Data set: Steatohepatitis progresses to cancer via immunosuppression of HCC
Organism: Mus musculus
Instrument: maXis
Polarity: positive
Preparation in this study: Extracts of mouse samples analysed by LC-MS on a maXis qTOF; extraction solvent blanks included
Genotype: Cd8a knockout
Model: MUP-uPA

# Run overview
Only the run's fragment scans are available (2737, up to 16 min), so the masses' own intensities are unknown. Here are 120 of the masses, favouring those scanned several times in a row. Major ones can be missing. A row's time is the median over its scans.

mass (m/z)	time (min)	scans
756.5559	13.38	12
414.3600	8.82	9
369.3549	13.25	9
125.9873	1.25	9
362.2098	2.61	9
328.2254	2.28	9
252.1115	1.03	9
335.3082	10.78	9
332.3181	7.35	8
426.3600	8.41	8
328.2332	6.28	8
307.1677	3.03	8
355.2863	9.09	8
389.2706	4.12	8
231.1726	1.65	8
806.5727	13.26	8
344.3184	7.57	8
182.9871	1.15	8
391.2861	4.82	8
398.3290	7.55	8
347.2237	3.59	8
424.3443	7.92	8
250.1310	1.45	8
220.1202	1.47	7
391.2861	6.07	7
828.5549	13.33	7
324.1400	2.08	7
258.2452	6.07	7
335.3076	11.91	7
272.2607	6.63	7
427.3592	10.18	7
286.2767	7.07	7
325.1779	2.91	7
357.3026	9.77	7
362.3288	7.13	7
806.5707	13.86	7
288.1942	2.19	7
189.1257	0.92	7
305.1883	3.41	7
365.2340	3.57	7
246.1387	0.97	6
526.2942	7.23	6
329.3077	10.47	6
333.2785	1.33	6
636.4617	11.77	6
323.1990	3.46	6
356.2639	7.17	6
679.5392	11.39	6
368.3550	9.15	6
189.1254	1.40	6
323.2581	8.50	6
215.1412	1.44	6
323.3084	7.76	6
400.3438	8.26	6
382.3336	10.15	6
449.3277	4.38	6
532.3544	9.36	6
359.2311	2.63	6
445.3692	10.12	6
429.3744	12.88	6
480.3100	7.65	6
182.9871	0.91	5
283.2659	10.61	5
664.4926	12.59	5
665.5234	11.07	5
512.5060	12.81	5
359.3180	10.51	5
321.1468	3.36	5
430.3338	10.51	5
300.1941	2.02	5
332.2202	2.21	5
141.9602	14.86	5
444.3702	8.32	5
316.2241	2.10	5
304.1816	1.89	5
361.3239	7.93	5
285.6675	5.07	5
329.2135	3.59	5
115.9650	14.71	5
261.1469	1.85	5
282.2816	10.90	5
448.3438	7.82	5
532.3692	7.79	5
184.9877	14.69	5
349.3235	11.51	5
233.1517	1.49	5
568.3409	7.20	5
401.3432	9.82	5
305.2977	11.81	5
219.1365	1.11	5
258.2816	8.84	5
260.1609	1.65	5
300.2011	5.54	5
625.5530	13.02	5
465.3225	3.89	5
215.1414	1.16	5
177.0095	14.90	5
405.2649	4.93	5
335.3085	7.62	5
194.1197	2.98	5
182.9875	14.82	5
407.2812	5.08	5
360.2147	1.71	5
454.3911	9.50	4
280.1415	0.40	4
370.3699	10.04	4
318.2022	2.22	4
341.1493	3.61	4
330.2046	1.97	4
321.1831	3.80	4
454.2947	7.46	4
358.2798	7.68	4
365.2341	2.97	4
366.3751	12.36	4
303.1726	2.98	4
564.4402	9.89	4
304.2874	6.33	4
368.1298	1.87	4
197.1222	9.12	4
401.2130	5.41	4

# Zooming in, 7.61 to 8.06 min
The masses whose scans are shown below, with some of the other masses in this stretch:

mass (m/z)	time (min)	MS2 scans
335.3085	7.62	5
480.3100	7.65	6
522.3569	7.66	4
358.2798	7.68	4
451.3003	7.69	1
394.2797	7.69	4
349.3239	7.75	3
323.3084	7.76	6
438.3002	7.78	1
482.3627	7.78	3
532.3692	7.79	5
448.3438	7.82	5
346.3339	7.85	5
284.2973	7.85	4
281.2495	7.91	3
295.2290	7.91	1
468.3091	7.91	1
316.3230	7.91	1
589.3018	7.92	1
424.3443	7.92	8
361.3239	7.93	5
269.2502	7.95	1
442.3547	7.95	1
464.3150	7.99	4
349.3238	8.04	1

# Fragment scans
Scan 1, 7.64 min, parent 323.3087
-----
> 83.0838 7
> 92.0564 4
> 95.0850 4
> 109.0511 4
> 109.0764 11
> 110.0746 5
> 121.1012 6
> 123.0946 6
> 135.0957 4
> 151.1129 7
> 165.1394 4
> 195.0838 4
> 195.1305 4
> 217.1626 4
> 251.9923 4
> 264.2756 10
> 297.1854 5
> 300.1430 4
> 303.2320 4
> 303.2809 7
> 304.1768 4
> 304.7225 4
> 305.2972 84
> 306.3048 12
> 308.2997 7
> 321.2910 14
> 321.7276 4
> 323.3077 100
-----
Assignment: Ion formula probably C20H39N2O+. A better scan would help confirm this. (p = 0.70).
Annotated peaks: 95.0850 = C7H11+ | 109.0764 = C6H9N2+ | 121.1012 = C9H13+ | 151.1129 = C10H15O+ | 165.1394 = C10H17N2+ | 305.2972 = C20H37N2+ loss of H2O | 323.3077 = precursor

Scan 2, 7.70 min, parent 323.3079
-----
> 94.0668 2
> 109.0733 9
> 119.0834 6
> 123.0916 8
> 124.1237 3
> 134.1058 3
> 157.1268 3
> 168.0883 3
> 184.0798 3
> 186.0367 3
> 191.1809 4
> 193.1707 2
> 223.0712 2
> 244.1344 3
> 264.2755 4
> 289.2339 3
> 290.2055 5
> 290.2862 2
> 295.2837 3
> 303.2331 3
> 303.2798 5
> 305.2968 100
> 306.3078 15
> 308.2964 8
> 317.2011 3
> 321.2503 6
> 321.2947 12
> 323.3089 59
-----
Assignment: Ion formula probably C20H39N2O+. (p = 0.57).
Annotated peaks: 123.0916 = C7H11N2+ | 305.2968 = C20H37N2+ loss of H2O | 323.3089 = precursor

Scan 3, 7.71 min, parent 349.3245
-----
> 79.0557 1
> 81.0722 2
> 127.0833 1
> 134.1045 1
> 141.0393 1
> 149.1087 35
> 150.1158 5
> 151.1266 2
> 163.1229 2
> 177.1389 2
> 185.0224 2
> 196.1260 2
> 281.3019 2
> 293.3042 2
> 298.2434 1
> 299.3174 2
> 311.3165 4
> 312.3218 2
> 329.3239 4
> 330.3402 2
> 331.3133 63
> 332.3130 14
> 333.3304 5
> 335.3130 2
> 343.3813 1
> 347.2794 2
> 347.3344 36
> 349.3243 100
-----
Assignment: Likely formula C22H40N2O ([M+H]+, ion C22H41N2O+). (p = 0.73).
Annotated peaks: 149.1087 = C9H13N2+ | 331.3133 = C22H39N2+ loss of H2O | 349.3243 = precursor

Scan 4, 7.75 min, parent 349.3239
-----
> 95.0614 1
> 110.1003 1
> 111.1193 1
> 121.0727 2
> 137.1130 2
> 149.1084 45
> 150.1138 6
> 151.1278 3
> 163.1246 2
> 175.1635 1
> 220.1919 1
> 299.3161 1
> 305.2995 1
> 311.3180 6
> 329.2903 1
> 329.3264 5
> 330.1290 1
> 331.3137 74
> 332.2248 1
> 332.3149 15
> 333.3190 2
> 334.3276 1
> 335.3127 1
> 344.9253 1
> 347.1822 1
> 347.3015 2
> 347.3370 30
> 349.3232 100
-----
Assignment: Ion formula probably C22H41N2O+. A better scan would help confirm this. (p = 0.83).
Annotated peaks: 149.1084 = C9H13N2+ | 331.3137 = C22H39N2+ loss of H2O | 349.3232 = precursor

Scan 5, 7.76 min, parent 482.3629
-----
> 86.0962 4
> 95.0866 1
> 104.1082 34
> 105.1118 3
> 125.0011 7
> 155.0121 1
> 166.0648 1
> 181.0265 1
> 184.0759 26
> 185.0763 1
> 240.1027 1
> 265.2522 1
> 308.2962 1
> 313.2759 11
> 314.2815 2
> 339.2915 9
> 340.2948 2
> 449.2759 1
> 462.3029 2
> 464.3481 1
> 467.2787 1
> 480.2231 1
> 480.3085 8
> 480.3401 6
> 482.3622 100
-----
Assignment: Likely the lipid LPC O-16:0 (C24H52NO6P, [M+H]+). (p = 0.74).
Annotated peaks: 86.0962 = C5H12N+ | 104.1082 = C5H14NO+ | 125.0011 = C2H6O4P+ | 313.2759 = C19H37O3+ | 339.2915 = C21H39O3+ | 482.3622 = precursor

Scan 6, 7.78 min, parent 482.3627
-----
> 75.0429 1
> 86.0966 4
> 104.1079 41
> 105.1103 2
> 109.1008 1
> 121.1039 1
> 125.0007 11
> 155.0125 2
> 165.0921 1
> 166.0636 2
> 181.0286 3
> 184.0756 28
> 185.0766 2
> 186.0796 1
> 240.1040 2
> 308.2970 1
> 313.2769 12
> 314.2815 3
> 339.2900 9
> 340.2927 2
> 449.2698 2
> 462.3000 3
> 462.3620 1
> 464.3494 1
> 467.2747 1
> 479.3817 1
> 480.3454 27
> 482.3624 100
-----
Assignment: Likely the lipid LPC O-16:0 (C24H52NO6P, [M+H]+). (p = 0.74).
Annotated peaks: 86.0966 = C5H12N+ | 104.1079 = C5H14NO+ | 125.0007 = C2H6O4P+ | 166.0636 = C5H13NO3P+ | 313.2769 = C19H37O3+ | 339.2900 = C21H39O3+ | 482.3624 = precursor

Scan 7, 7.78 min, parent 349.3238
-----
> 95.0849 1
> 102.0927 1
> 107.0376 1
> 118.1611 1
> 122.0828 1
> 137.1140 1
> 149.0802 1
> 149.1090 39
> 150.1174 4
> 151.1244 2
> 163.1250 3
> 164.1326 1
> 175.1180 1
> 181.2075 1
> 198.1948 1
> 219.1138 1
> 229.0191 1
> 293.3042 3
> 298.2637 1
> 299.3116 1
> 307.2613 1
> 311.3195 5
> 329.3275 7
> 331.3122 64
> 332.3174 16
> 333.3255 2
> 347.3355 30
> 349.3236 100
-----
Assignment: Likely formula C22H40N2O ([M+H]+, ion C22H41N2O+). (p = 0.75).
Annotated peaks: 149.1090 = C9H13N2+ | 163.1250 = C10H15N2+ | 331.3122 = C22H39N2+ loss of H2O | 349.3236 = precursor

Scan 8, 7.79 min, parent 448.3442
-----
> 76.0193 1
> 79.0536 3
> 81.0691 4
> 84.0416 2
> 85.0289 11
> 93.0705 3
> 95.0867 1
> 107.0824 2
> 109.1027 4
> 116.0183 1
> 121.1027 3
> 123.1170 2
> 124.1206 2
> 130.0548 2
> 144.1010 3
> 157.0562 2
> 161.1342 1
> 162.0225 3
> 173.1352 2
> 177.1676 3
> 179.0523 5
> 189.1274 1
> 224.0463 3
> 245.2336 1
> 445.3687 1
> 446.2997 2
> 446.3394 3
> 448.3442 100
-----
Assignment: Ion formula probably C27H46NO4+. (p = 0.83).
Annotated peaks: 79.0536 = C6H7+ | 81.0691 = C6H9+ | 85.0289 = C4H5O2+ | 93.0705 = C7H9+ | 95.0867 = C7H11+ | 109.1027 = C8H13+ | 121.1027 = C9H13+ | 123.1170 = C9H15+ | 161.1342 = C12H17+ | 173.1352 = C13H17+ | 179.0523 = C13H7O+ | 189.1274 = C13H17O+ | 448.3442 = precursor

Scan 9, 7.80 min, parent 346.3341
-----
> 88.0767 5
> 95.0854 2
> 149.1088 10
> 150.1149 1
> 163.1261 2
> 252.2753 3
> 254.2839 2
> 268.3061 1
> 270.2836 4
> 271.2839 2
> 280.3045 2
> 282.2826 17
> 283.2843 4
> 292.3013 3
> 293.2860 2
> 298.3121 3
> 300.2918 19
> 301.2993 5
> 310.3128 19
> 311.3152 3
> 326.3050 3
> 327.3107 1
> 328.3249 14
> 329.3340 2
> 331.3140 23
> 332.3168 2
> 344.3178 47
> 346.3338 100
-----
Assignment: Likely formula C20H43NO3 ([M+H]+, ion C20H44NO3+). (p = 0.96).
Annotated peaks: 88.0767 = C4H10NO+ | 95.0854 = C7H11+ | 270.2836 = C17H36NO+ loss of C3H8O2 | 280.3045 = C19H38N+ | 282.2826 = C18H36NO+ | 292.3013 = C20H38N+ loss of 3 H2O | 298.3121 = C19H40NO+ loss of CH4O2 | 300.2918 = C18H38NO2+ loss of C2H6O | 310.3128 = C20H40NO+ loss of 2 H2O | 328.3249 = C20H42NO2+ loss of H2O | 346.3338 = precursor

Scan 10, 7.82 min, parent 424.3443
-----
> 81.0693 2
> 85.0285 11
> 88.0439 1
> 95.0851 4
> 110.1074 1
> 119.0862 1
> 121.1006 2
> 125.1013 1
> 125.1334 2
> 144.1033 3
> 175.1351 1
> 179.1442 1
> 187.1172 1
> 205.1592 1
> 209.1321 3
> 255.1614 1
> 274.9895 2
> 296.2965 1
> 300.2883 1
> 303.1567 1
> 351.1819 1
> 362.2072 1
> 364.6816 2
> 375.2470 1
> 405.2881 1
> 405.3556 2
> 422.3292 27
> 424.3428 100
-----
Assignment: acylcarnitine; CAR 18:2; C25H45NO4; [M+H]+.
Annotated peaks: 81.0693 = C6H9+ | 85.0285 = C4H5O2+ | 95.0851 = C7H11+ | 119.0862 = C9H11+ | 121.1006 = C9H13+ | 125.1334 = C9H17+ | 144.1033 = C7H14NO2+ | 175.1351 = C9H19O3+ | 179.1442 = C12H19O+ | 205.1592 = C14H21O+ | 209.1321 = C16H17+ | 255.1614 = C14H23O4+ | 296.2965 = C19H38NO+ | 424.3428 = precursor

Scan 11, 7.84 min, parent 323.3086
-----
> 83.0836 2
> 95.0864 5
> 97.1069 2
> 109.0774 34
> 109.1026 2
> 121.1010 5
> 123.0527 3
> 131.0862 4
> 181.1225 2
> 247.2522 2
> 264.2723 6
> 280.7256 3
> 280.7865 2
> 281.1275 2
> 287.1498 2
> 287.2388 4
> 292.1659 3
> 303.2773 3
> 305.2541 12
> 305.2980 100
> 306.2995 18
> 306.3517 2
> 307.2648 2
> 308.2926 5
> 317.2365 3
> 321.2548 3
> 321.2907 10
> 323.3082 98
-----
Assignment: The ion is C20H39N2O+. (p = 0.99).
Annotated peaks: 95.0864 = C7H11+ | 109.0774 = C6H9N2+ | 121.1010 = C9H13+ | 131.0862 = C10H11+ | 264.2723 = C18H34N+ loss of C2H5NO | 305.2980 = C20H37N2+ loss of H2O | 323.3082 = precursor

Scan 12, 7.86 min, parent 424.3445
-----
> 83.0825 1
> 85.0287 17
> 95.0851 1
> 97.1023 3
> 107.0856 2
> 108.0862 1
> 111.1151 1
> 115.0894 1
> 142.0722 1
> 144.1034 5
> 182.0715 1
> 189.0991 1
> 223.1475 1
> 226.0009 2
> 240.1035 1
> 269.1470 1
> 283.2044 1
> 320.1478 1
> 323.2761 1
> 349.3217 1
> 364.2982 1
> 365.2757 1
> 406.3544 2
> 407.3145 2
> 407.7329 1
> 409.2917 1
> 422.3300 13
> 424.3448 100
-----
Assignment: Lipid: CAR 18:2 (C25H45NO4, [M+H]+).
Annotated peaks: 85.0287 = C4H5O2+ | 95.0851 = C7H11+ | 97.1023 = C7H13+ | 107.0856 = C8H11+ | 144.1034 = C7H14NO2+ | 223.1475 = C17H19+ | 323.2761 = C24H35+ | 365.2757 = C22H37O4+ loss of C3H9N | 407.3145 = C25H43O4+ loss of NH3 | 424.3448 = precursor

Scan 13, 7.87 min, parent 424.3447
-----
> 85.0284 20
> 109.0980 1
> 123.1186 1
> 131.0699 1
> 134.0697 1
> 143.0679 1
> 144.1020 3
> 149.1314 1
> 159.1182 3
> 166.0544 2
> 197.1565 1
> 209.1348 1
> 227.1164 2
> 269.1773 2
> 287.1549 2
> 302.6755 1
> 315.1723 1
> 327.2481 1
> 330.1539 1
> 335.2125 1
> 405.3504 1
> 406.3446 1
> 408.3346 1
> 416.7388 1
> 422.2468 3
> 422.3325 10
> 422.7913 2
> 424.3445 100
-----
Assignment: The ion is C25H46NO4+. (p = 0.94).
Annotated peaks: 85.0284 = C4H5O2+ | 123.1186 = C9H15+ | 131.0699 = C6H11O3+ | 144.1020 = C7H14NO2+ | 159.1182 = C12H15+ | 197.1565 = C12H21O2+ | 209.1348 = C16H17+ | 269.1773 = C15H25O4+ | 424.3445 = precursor

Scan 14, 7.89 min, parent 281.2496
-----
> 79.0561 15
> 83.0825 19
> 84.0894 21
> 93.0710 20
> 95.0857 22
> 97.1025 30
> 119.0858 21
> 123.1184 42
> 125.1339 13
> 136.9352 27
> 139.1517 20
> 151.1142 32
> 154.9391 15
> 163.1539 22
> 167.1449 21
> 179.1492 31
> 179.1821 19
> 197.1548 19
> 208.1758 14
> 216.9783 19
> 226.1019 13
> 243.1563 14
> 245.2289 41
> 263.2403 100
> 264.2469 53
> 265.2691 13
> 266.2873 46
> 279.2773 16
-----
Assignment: The ion is C18H33O2+. (p = 0.99).
Annotated peaks: 79.0561 = C6H7+ | 93.0710 = C7H9+ | 95.0857 = C7H11+ | 97.1025 = C7H13+ | 119.0858 = C9H11+ | 123.1184 = C9H15+ | 125.1339 = C9H17+ | 151.1142 = C10H15O+ | 167.1449 = C11H19O+ | 179.1821 = C13H23+ | 197.1548 = C12H21O2+ loss of C6H12 | 245.2289 = C18H29+ loss of 2 H2O | 263.2403 = C18H31O+ loss of H2O

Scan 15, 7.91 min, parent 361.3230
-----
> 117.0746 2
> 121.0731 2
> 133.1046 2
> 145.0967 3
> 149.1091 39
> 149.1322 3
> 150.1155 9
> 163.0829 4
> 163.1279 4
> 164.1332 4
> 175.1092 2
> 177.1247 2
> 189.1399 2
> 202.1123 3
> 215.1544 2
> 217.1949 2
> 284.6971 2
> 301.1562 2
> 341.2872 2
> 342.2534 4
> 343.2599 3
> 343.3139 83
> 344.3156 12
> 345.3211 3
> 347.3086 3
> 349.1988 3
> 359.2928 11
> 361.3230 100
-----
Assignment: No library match. Formula candidates: C23H41N2O+, score 0.88; C21H46O2P+, score 0.08. Top candidate: [M+H]+ of C23H40N2O. If C23H41N2O+: fragments: 347.3086 C22H39N2O+, 343.3139 C23H39N2+, 149.1322 C11H17+, 149.1091 C9H13N2+. Losses from the precursor: H2O to 343.3139.

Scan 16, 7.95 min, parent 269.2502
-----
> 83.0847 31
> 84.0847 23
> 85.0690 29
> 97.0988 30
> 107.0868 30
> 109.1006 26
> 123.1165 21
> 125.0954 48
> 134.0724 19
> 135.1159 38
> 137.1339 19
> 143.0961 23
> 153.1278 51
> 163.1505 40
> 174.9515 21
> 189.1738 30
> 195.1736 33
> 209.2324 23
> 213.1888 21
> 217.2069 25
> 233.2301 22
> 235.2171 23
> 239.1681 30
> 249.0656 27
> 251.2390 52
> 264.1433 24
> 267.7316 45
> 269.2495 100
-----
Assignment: Ion formula probably C17H33O2+.

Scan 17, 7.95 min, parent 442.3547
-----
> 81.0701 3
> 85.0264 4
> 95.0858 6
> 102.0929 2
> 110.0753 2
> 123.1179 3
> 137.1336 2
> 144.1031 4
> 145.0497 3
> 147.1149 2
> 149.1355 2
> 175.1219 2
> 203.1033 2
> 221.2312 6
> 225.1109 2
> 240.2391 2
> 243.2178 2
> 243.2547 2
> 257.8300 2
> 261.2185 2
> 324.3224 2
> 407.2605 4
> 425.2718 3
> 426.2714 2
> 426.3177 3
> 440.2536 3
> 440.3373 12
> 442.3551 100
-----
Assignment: Ion formula probably C25H48NO5+. Another ion of the same compound would help confirm this.

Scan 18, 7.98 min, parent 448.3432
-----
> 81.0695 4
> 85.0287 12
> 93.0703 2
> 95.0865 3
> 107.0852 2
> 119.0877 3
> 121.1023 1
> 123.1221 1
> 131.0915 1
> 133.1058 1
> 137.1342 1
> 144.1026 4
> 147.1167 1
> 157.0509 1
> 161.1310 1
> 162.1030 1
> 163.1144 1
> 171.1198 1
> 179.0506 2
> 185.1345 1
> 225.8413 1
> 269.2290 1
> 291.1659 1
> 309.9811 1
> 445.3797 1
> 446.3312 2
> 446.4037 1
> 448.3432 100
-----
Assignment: The ion is C27H46NO4+. (p = 1.00). Class: Fatty Acyls.
Annotated peaks: 81.0695 = C6H9+ | 85.0287 = C4H5O2+ | 93.0703 = C7H9+ | 95.0865 = C7H11+ | 107.0852 = C8H11+ | 119.0877 = C9H11+ | 121.1023 = C9H13+ | 137.1342 = C10H17+ | 144.1026 = C7H14NO2+ | 147.1167 = C11H15+ | 157.0509 = C7H9O4+ | 163.1144 = C11H15O+ | 171.1198 = C13H15+ | 179.0506 = C13H7O+ | 185.1345 = C14H17+ | 269.2290 = C20H29+ | 448.3432 = precursor

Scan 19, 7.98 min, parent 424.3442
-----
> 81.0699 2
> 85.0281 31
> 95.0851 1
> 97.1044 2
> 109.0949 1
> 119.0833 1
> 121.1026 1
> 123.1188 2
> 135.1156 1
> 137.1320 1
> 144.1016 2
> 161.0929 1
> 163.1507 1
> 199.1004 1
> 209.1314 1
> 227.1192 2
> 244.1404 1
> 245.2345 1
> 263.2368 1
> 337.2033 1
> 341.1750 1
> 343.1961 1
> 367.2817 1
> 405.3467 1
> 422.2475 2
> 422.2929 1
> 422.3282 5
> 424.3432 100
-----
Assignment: The ion is C25H46NO4+. (p = 0.98).
Annotated peaks: 81.0699 = C6H9+ | 85.0281 = C4H5O2+ | 95.0851 = C7H11+ | 121.1026 = C9H13+ | 123.1188 = C9H15+ | 144.1016 = C7H14NO2+ | 424.3432 = precursor

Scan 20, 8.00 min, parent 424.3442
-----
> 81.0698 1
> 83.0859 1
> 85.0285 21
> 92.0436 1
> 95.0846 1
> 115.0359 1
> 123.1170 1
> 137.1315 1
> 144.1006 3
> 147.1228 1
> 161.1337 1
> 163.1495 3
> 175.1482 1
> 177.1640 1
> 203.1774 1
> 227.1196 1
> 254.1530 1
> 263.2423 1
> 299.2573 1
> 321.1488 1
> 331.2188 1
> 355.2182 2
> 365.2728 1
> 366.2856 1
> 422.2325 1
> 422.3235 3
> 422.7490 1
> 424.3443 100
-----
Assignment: The ion is C25H46NO4+. (p = 0.98).
Annotated peaks: 81.0698 = C6H9+ | 83.0859 = C6H11+ | 85.0285 = C4H5O2+ | 123.1170 = C9H15+ | 163.1495 = C12H19+ | 299.2573 = C18H35O3+ | 365.2728 = C22H37O4+ loss of C3H9N | 424.3443 = precursor

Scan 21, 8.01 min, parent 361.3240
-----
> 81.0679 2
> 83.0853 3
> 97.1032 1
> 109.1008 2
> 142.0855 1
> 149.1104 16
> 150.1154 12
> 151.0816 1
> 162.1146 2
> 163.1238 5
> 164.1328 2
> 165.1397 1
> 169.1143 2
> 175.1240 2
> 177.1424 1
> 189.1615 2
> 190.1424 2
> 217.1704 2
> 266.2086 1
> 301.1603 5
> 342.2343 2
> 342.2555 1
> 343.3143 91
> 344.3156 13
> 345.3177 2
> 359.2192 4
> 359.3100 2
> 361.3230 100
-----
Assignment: The ion is C23H41N2O+. (p = 0.99).
Annotated peaks: 163.1238 = C10H15N2+ | 343.3143 = C23H39N2+ loss of H2O | 361.3230 = precursor

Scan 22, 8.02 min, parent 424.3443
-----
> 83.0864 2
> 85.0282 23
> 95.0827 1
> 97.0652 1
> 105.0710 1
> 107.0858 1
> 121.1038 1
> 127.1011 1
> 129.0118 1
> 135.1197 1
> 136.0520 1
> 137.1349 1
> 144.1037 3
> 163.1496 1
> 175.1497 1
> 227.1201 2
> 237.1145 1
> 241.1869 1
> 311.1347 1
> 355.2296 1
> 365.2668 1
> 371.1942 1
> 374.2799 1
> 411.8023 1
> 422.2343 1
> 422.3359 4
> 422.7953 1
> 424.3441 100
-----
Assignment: CAR 18:2, C25H45NO4, [M+H]+; acylcarnitine by its class-specific fragments.
Annotated peaks: 83.0864 = C6H11+ | 85.0282 = C4H5O2+ | 97.0652 = C6H9O+ | 105.0710 = C8H9+ | 107.0858 = C8H11+ | 121.1038 = C9H13+ | 135.1197 = C10H15+ | 137.1349 = C10H17+ | 144.1037 = C7H14NO2+ | 163.1496 = C12H19+ | 424.3441 = precursor

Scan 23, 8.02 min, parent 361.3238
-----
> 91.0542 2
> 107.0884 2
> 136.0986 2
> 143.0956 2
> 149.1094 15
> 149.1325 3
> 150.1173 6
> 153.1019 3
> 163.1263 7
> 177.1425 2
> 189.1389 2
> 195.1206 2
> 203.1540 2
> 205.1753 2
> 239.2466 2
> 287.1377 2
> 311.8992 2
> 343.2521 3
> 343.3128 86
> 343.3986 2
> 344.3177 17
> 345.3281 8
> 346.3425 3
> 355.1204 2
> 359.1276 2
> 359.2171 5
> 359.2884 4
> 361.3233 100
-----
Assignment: The ion is C23H41N2O+. (p = 0.99).
Annotated peaks: 149.1094 = C9H13N2+ | 343.3128 = C23H39N2+ loss of H2O | 361.3233 = precursor

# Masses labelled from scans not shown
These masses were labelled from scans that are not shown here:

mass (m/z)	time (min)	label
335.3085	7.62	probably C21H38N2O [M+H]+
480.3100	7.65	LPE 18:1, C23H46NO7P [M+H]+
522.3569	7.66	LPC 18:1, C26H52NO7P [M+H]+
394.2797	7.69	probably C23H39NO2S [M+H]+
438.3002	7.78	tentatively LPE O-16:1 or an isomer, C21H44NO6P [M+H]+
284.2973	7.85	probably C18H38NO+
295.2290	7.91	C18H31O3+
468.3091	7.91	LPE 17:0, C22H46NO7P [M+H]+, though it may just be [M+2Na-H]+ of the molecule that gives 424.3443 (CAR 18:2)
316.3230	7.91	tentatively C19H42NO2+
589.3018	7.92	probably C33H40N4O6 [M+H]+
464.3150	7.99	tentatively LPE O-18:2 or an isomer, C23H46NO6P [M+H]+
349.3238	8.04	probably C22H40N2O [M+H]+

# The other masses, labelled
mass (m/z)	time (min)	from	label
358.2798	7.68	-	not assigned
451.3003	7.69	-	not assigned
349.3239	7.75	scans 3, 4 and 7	probably C22H40N2O [M+H]+
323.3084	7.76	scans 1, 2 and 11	tentatively C20H39N2O+
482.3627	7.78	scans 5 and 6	likely LPC O-16:0, C24H52NO6P [M+H]+
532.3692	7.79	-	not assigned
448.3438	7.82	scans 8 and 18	tentatively C27H46NO4+
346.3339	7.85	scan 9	probably C20H43NO3 [M+H]+
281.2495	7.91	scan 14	C18H33O2+
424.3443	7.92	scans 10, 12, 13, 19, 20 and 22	CAR 18:2, C25H45NO4 [M+H]+
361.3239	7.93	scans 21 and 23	C23H41N2O+
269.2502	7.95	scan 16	tentatively C17H33O2+
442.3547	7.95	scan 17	tentatively C25H48NO5+